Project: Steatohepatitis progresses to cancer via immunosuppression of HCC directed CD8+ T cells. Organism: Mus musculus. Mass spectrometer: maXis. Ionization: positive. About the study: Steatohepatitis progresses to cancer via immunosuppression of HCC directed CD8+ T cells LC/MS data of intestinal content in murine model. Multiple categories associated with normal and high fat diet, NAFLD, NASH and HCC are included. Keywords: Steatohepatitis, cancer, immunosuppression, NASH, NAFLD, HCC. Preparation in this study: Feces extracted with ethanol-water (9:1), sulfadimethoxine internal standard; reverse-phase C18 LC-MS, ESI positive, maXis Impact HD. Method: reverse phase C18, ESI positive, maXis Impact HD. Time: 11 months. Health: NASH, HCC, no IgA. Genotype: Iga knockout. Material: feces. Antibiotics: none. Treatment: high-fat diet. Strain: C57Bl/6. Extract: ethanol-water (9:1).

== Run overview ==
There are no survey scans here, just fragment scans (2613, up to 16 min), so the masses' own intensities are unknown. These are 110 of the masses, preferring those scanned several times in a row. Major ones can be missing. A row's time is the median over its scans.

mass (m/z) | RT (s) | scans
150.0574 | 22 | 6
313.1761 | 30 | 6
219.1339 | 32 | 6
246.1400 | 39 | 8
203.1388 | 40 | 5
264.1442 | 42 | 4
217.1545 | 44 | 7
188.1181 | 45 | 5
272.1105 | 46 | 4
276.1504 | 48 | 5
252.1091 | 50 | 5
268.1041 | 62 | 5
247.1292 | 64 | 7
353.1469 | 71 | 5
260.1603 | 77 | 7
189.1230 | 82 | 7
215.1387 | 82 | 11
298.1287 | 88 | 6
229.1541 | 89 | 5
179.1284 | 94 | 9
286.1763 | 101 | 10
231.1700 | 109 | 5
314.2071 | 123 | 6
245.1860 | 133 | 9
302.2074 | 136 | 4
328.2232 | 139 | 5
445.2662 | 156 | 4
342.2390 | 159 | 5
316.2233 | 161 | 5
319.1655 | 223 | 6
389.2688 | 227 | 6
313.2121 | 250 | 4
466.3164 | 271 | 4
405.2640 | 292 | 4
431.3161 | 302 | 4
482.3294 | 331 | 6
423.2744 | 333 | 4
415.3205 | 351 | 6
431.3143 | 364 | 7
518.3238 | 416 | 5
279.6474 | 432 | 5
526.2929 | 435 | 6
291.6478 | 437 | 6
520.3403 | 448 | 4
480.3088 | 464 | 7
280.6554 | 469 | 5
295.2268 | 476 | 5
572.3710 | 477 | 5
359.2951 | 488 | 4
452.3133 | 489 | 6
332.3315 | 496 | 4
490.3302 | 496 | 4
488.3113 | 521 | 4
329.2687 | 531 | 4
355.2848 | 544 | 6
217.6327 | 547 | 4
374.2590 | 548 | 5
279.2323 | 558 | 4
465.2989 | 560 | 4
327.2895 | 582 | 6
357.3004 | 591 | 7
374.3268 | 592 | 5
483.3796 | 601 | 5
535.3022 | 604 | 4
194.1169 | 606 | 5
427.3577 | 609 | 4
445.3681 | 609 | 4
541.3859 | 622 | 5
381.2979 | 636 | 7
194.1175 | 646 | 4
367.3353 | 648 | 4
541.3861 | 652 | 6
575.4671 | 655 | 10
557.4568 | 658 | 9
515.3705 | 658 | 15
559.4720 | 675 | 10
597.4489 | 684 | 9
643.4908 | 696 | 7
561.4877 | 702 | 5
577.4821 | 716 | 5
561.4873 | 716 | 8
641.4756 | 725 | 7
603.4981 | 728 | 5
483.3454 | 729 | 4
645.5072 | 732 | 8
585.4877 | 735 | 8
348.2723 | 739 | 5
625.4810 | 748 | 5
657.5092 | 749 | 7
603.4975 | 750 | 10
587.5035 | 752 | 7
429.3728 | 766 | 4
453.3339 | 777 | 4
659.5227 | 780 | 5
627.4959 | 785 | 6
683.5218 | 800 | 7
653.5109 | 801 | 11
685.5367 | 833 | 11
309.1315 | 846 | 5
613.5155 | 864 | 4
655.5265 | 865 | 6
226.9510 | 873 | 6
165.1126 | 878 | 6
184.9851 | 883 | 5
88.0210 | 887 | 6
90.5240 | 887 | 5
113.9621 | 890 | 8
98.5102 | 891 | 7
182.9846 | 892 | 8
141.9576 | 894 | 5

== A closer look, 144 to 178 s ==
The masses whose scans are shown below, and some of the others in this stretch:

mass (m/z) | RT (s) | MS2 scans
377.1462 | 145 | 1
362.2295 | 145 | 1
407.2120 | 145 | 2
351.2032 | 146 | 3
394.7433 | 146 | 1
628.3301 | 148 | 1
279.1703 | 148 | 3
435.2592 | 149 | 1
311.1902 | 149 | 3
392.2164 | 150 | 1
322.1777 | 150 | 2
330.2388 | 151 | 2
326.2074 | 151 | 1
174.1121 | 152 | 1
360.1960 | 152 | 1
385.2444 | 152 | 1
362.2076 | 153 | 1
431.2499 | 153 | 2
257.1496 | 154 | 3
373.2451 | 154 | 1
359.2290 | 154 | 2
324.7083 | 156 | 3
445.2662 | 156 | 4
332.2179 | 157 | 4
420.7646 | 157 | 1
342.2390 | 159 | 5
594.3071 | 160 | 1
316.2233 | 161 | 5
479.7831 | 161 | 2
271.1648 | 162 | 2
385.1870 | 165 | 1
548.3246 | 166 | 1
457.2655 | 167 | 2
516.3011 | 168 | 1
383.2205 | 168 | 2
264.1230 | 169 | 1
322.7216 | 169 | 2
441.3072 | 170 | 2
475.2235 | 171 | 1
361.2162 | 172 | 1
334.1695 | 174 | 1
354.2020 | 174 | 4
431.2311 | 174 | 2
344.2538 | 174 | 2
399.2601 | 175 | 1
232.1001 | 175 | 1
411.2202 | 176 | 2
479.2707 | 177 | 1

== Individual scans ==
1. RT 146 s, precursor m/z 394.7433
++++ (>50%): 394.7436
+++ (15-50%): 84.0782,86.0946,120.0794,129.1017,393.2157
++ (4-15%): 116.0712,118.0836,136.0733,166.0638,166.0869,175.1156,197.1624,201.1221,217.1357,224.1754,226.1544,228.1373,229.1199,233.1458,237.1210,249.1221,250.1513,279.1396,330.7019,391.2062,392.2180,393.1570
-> Small ions: 129.1017 C6H13N2O+, 120.0794 C8H10N+. Commonly read as 120.0794 (phenylalanine immonium), though other structures fit. Formula: undetermined. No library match.

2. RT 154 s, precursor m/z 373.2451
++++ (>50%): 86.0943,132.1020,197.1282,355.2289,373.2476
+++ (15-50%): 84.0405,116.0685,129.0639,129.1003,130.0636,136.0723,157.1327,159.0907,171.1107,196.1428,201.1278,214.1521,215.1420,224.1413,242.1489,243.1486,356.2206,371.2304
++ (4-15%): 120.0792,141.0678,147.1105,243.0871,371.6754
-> Small ions: 159.0907 C10H11N2+, 157.1327 C8H17N2O+, 130.0636 C9H8N+. Commonly read as 159.0907 (tryptophan immonium), 130.0636 (indole methylene), though other structures fit. Formula: undetermined. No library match.

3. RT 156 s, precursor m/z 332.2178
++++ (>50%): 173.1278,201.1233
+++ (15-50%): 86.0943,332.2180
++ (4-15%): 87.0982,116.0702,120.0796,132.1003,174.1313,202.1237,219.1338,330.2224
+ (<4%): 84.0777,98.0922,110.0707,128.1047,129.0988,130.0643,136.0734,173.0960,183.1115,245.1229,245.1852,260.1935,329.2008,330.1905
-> Ion formula C15H30N3O5+; adduct and structure open. This scan alone may not settle the call.

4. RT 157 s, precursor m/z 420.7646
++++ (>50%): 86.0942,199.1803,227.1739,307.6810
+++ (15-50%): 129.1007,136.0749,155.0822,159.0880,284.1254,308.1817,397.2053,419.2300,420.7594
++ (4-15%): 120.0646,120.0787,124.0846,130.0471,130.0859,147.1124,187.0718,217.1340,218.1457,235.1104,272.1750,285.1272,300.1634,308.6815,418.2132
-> Small ions: 136.0749 C8H10NO+, 130.0859 C6H12NO2+, 120.0646 C4H10NO3+. Commonly read as 136.0749 (tyrosine immonium), though other structures fit. Formula: undetermined. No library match.

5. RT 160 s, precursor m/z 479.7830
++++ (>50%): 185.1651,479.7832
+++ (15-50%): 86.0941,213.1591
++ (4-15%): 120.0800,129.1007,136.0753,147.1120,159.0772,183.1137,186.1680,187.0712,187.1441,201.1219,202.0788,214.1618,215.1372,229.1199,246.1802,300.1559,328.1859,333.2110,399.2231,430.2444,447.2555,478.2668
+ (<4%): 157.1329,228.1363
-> Small ions: 157.1329 C8H17N2O+, 147.1120 C6H15N2O2+, 136.0753 C8H10NO+, 120.0800 C8H10N+. Formula: undetermined. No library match.

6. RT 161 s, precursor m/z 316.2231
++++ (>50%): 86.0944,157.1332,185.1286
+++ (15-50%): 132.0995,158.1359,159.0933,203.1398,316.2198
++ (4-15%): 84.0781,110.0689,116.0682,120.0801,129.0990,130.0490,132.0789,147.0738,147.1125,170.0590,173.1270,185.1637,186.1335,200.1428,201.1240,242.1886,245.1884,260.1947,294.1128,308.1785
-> Best ion formula, uncertain: C15H30N3O4+. This scan alone may not settle the call.

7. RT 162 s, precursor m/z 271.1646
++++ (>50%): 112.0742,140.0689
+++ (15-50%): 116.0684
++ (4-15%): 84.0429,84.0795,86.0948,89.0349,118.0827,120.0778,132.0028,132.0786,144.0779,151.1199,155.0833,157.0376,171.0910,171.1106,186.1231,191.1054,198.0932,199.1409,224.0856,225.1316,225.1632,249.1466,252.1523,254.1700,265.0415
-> C13H23N2O4+; most likely C13H22N2O4 as [M+H]+. No structure assigned.
Annotated peaks:
- 84.0429: C4H6NO+
- 84.0795: C5H10N+
- 89.0349: C2H5N2O2+
- 112.0742: C6H10NO+
- 140.0689: C7H10NO2+
- 171.0910: C11H11N2+
- 191.1054: C12H15O2+

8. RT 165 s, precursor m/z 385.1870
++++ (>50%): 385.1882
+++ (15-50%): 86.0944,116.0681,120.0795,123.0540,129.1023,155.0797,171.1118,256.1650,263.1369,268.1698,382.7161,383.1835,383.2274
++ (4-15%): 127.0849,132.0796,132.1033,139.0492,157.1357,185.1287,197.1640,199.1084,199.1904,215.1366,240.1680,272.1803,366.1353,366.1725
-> Small ions: 139.0492 C6H7N2O2+, 132.0796 C9H10N+, 129.1023 C6H13N2O+, 120.0795 C8H10N+. Commonly read as 120.0795 (phenylalanine immonium), though other structures fit. Formula: undetermined. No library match.

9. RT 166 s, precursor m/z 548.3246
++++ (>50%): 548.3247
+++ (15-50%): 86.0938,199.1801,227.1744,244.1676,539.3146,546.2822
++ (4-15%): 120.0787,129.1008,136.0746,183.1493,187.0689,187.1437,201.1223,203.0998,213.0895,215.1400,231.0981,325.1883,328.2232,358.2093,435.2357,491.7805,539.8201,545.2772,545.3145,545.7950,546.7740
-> Best ion formula, uncertain: C27H50NO8S+. This spectrum alone may not be enough to confirm it. Much of the strong signal is not assigned to this ion.

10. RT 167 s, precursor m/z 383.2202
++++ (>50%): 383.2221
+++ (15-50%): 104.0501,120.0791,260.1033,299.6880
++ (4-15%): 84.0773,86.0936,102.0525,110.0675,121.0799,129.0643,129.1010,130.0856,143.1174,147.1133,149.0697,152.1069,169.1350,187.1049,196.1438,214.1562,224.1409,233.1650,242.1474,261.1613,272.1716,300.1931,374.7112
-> Small ions: 152.1069 C9H14NO+, 143.1174 C7H15N2O+, 130.0856 C6H12NO2+, 129.0643 C5H9N2O2+. Formula: undetermined. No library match.

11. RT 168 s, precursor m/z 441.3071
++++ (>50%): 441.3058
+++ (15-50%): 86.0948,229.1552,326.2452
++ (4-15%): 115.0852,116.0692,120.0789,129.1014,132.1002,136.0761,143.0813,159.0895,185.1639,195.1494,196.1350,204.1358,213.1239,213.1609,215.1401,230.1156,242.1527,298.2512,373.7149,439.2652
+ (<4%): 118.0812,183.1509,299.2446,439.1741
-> C22H41N4O5+; most likely C22H40N4O5 as [M+H]+. No structure assigned. This scan alone may not settle the call.
Annotated peaks:
- 115.0852: C5H11N2O+
- 116.0692: C5H10NO2+
- 129.1014: C6H13N2O+
- 132.1002: C6H14NO2+
- 143.0813: C6H11N2O2+
- 185.1639: C10H21N2O+
- 204.1358: C11H16N4+•
- 213.1239: C13H15N3+•
- 215.1401: C13H17N3+•
- 229.1552: C14H19N3+•
- 230.1156: C14H16NO2+
- 242.1527: C16H20NO+
- 298.2512: C21H32N+
- 326.2452: C20H30N4+•
- 441.3058: precursor

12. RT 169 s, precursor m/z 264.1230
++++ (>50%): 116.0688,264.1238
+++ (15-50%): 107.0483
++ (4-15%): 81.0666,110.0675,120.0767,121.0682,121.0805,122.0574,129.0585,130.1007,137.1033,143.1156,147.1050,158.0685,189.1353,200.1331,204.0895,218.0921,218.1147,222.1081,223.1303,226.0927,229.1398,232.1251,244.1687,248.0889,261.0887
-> Formula: undetermined. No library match.

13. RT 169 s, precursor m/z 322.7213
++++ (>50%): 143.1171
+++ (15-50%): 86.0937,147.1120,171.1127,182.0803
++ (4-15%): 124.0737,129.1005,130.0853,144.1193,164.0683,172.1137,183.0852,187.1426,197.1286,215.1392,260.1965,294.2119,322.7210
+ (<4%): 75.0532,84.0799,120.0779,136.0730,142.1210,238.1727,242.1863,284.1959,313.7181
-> Formula: undetermined. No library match.

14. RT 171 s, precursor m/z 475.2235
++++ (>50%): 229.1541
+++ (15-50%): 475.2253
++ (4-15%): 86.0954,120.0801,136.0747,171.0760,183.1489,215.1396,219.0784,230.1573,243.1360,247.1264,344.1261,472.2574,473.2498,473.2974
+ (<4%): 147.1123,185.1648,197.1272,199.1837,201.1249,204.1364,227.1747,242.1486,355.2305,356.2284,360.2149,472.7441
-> C20H35N4O7S+; most likely C20H34N4O7S as [M+H]+. No structure assigned.
Annotated peaks:
- 86.0954: C5H12N+
- 120.0801: C8H10N+
- 136.0747: C8H10NO+
- 171.0760: C7H11N2O3+
- 183.1489: C10H19N2O+
- 229.1541: C11H21N2O3+
- 243.1360: C16H19O2+
- 247.1264: C10H19N2O5+
- 344.1261: C14H22N3O5S+
Candidates for C20H34N4O7S [M+H]+, with the chance of each:
- CCC(C)C(NC(=O)C1CCCN1C(=O)C(CCSC)NC(=O)C(N)CC(=O)O)C(=O)O (in silico) (9%)
- CSCCC(NC(=O)C(N)CC(=O)O)C(=O)N1CCCC1C(=O)NC(CC(C)C)C(=O)O (in silico) (4%)
- none of these (87%)

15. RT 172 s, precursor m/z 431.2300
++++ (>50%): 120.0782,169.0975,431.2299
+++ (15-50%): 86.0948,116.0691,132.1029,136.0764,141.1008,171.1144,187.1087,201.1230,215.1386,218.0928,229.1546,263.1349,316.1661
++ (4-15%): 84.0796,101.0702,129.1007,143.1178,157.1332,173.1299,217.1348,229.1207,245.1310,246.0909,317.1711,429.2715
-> Small ions: 157.1332 C8H17N2O+, 143.1178 C7H15N2O+, 101.0702 C4H9N2O+, 84.0796 C5H10N+. Commonly read as 84.0796 (lysine or pipecolate immonium), though other structures fit. Formula: undetermined. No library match.

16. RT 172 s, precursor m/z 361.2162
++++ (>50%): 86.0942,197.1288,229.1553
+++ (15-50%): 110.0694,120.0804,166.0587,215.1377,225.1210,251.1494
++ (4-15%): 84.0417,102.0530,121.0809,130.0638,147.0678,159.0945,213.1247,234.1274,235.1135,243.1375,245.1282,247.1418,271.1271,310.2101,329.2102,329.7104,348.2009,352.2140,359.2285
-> Best ion formula, uncertain: C16H30N3O6+. The selected precursor is its M+1 isotope peak.

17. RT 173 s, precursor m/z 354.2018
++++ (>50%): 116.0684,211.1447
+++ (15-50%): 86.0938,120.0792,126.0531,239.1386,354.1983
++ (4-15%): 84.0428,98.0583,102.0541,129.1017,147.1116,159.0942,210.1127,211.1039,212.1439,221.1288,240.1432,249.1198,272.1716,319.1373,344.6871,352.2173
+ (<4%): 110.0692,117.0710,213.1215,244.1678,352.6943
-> Best ion formula, uncertain: C17H28N3O5+. This scan alone may not settle the call.

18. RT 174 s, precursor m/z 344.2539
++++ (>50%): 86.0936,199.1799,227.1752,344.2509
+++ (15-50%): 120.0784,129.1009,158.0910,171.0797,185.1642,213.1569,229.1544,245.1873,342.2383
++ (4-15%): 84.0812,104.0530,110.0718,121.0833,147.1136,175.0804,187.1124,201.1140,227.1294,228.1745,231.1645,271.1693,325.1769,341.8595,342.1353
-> Ion formula C17H34N3O4+; adduct and structure open. This scan alone may not settle the call.

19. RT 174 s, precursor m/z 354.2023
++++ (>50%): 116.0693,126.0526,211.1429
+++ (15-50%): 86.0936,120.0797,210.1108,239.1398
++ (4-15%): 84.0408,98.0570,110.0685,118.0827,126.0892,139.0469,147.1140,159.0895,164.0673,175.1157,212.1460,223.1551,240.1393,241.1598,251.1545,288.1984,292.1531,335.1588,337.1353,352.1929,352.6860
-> Best ion formula, uncertain: C17H28N3O5+. This scan alone may not settle the call.
Annotated peaks:
- 116.0693: C5H10NO2+
- 120.0797: C8H10N+
- 210.1108: C11H16NO3+
- 211.1429: C11H19N2O2+
- 239.1398: C15H17N3+•
- 292.1531: C16H22NO4+ (loss of CH6N2O)

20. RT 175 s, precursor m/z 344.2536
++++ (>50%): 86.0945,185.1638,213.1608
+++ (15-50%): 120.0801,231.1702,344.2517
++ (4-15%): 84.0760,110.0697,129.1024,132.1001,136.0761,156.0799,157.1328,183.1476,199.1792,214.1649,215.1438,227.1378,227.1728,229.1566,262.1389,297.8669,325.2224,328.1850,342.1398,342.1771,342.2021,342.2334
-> Ion formula C17H34N3O4+; adduct and structure open. This scan alone may not settle the call.

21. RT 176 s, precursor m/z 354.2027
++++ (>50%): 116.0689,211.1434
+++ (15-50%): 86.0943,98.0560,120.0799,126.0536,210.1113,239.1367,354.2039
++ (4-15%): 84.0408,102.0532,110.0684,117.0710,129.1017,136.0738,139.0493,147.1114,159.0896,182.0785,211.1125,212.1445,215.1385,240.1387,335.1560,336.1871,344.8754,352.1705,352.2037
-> Best ion formula, uncertain: C17H28N3O5+. Another ion of the same compound would help confirm this.
Annotated peaks:
- 120.0799: C8H10N+
- 126.0536: C6H8NO2+
- 129.1017: C6H13N2O+
- 139.0493: C6H7N2O2+
- 147.1114: C6H15N2O2+
- 210.1113: C11H16NO3+
- 211.1434: C11H19N2O2+
- 215.1385: C10H19N2O3+
- 239.1367: C12H19N2O3+
- 354.2039: precursor

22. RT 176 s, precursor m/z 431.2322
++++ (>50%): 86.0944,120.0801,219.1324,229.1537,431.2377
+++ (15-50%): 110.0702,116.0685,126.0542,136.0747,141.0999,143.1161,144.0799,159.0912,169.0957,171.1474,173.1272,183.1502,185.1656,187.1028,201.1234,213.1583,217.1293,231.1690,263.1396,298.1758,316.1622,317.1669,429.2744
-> Small ions: 159.0912 C10H11N2+, 144.0799 C10H10N+, 120.0801 C8H10N+, 110.0702 C5H8N3+. Commonly read as 159.0912 (tryptophan immonium), 120.0801 (phenylalanine immonium), 110.0702 (histidine immonium), though other structures fit. Formula: undetermined. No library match.

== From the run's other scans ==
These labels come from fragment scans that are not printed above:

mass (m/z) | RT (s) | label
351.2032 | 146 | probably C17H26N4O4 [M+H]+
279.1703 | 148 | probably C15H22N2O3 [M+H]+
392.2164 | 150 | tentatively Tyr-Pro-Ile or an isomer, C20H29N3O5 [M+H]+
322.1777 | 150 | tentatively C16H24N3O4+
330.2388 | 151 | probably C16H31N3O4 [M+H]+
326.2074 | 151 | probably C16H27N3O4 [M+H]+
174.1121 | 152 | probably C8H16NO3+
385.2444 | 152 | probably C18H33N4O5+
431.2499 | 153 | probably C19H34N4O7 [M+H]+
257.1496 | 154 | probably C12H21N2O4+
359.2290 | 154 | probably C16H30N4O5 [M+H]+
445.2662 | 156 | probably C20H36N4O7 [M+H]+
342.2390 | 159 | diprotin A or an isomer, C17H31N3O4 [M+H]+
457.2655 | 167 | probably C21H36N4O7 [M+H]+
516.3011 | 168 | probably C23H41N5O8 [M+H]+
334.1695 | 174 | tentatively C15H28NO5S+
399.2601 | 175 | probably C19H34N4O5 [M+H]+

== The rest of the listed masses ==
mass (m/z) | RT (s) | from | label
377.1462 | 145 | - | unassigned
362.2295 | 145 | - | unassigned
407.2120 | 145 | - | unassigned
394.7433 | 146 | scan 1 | unassigned
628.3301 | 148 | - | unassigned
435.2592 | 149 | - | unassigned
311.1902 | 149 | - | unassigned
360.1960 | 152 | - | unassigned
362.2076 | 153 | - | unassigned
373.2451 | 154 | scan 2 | unassigned
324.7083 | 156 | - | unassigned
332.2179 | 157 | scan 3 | probably C15H30N3O5+
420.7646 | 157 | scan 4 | unassigned
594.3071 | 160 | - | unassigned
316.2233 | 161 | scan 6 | tentatively C15H30N3O4+
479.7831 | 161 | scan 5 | unassigned
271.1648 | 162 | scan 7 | probably C13H22N2O4 [M+H]+
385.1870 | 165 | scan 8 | unassigned
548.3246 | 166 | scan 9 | tentatively C27H50NO8S+ (the spectrum may be mixed)
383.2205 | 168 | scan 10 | unassigned
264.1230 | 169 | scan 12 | unassigned
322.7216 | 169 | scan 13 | unassigned
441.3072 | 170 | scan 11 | probably C22H40N4O5 [M+H]+
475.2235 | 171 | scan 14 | probably C20H34N4O7S [M+H]+
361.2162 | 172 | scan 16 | perhaps an isotope peak of C16H30N3O6+
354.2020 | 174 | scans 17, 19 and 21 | tentatively C17H28N3O5+
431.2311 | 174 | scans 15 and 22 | unassigned
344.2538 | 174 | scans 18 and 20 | probably C17H34N3O4+
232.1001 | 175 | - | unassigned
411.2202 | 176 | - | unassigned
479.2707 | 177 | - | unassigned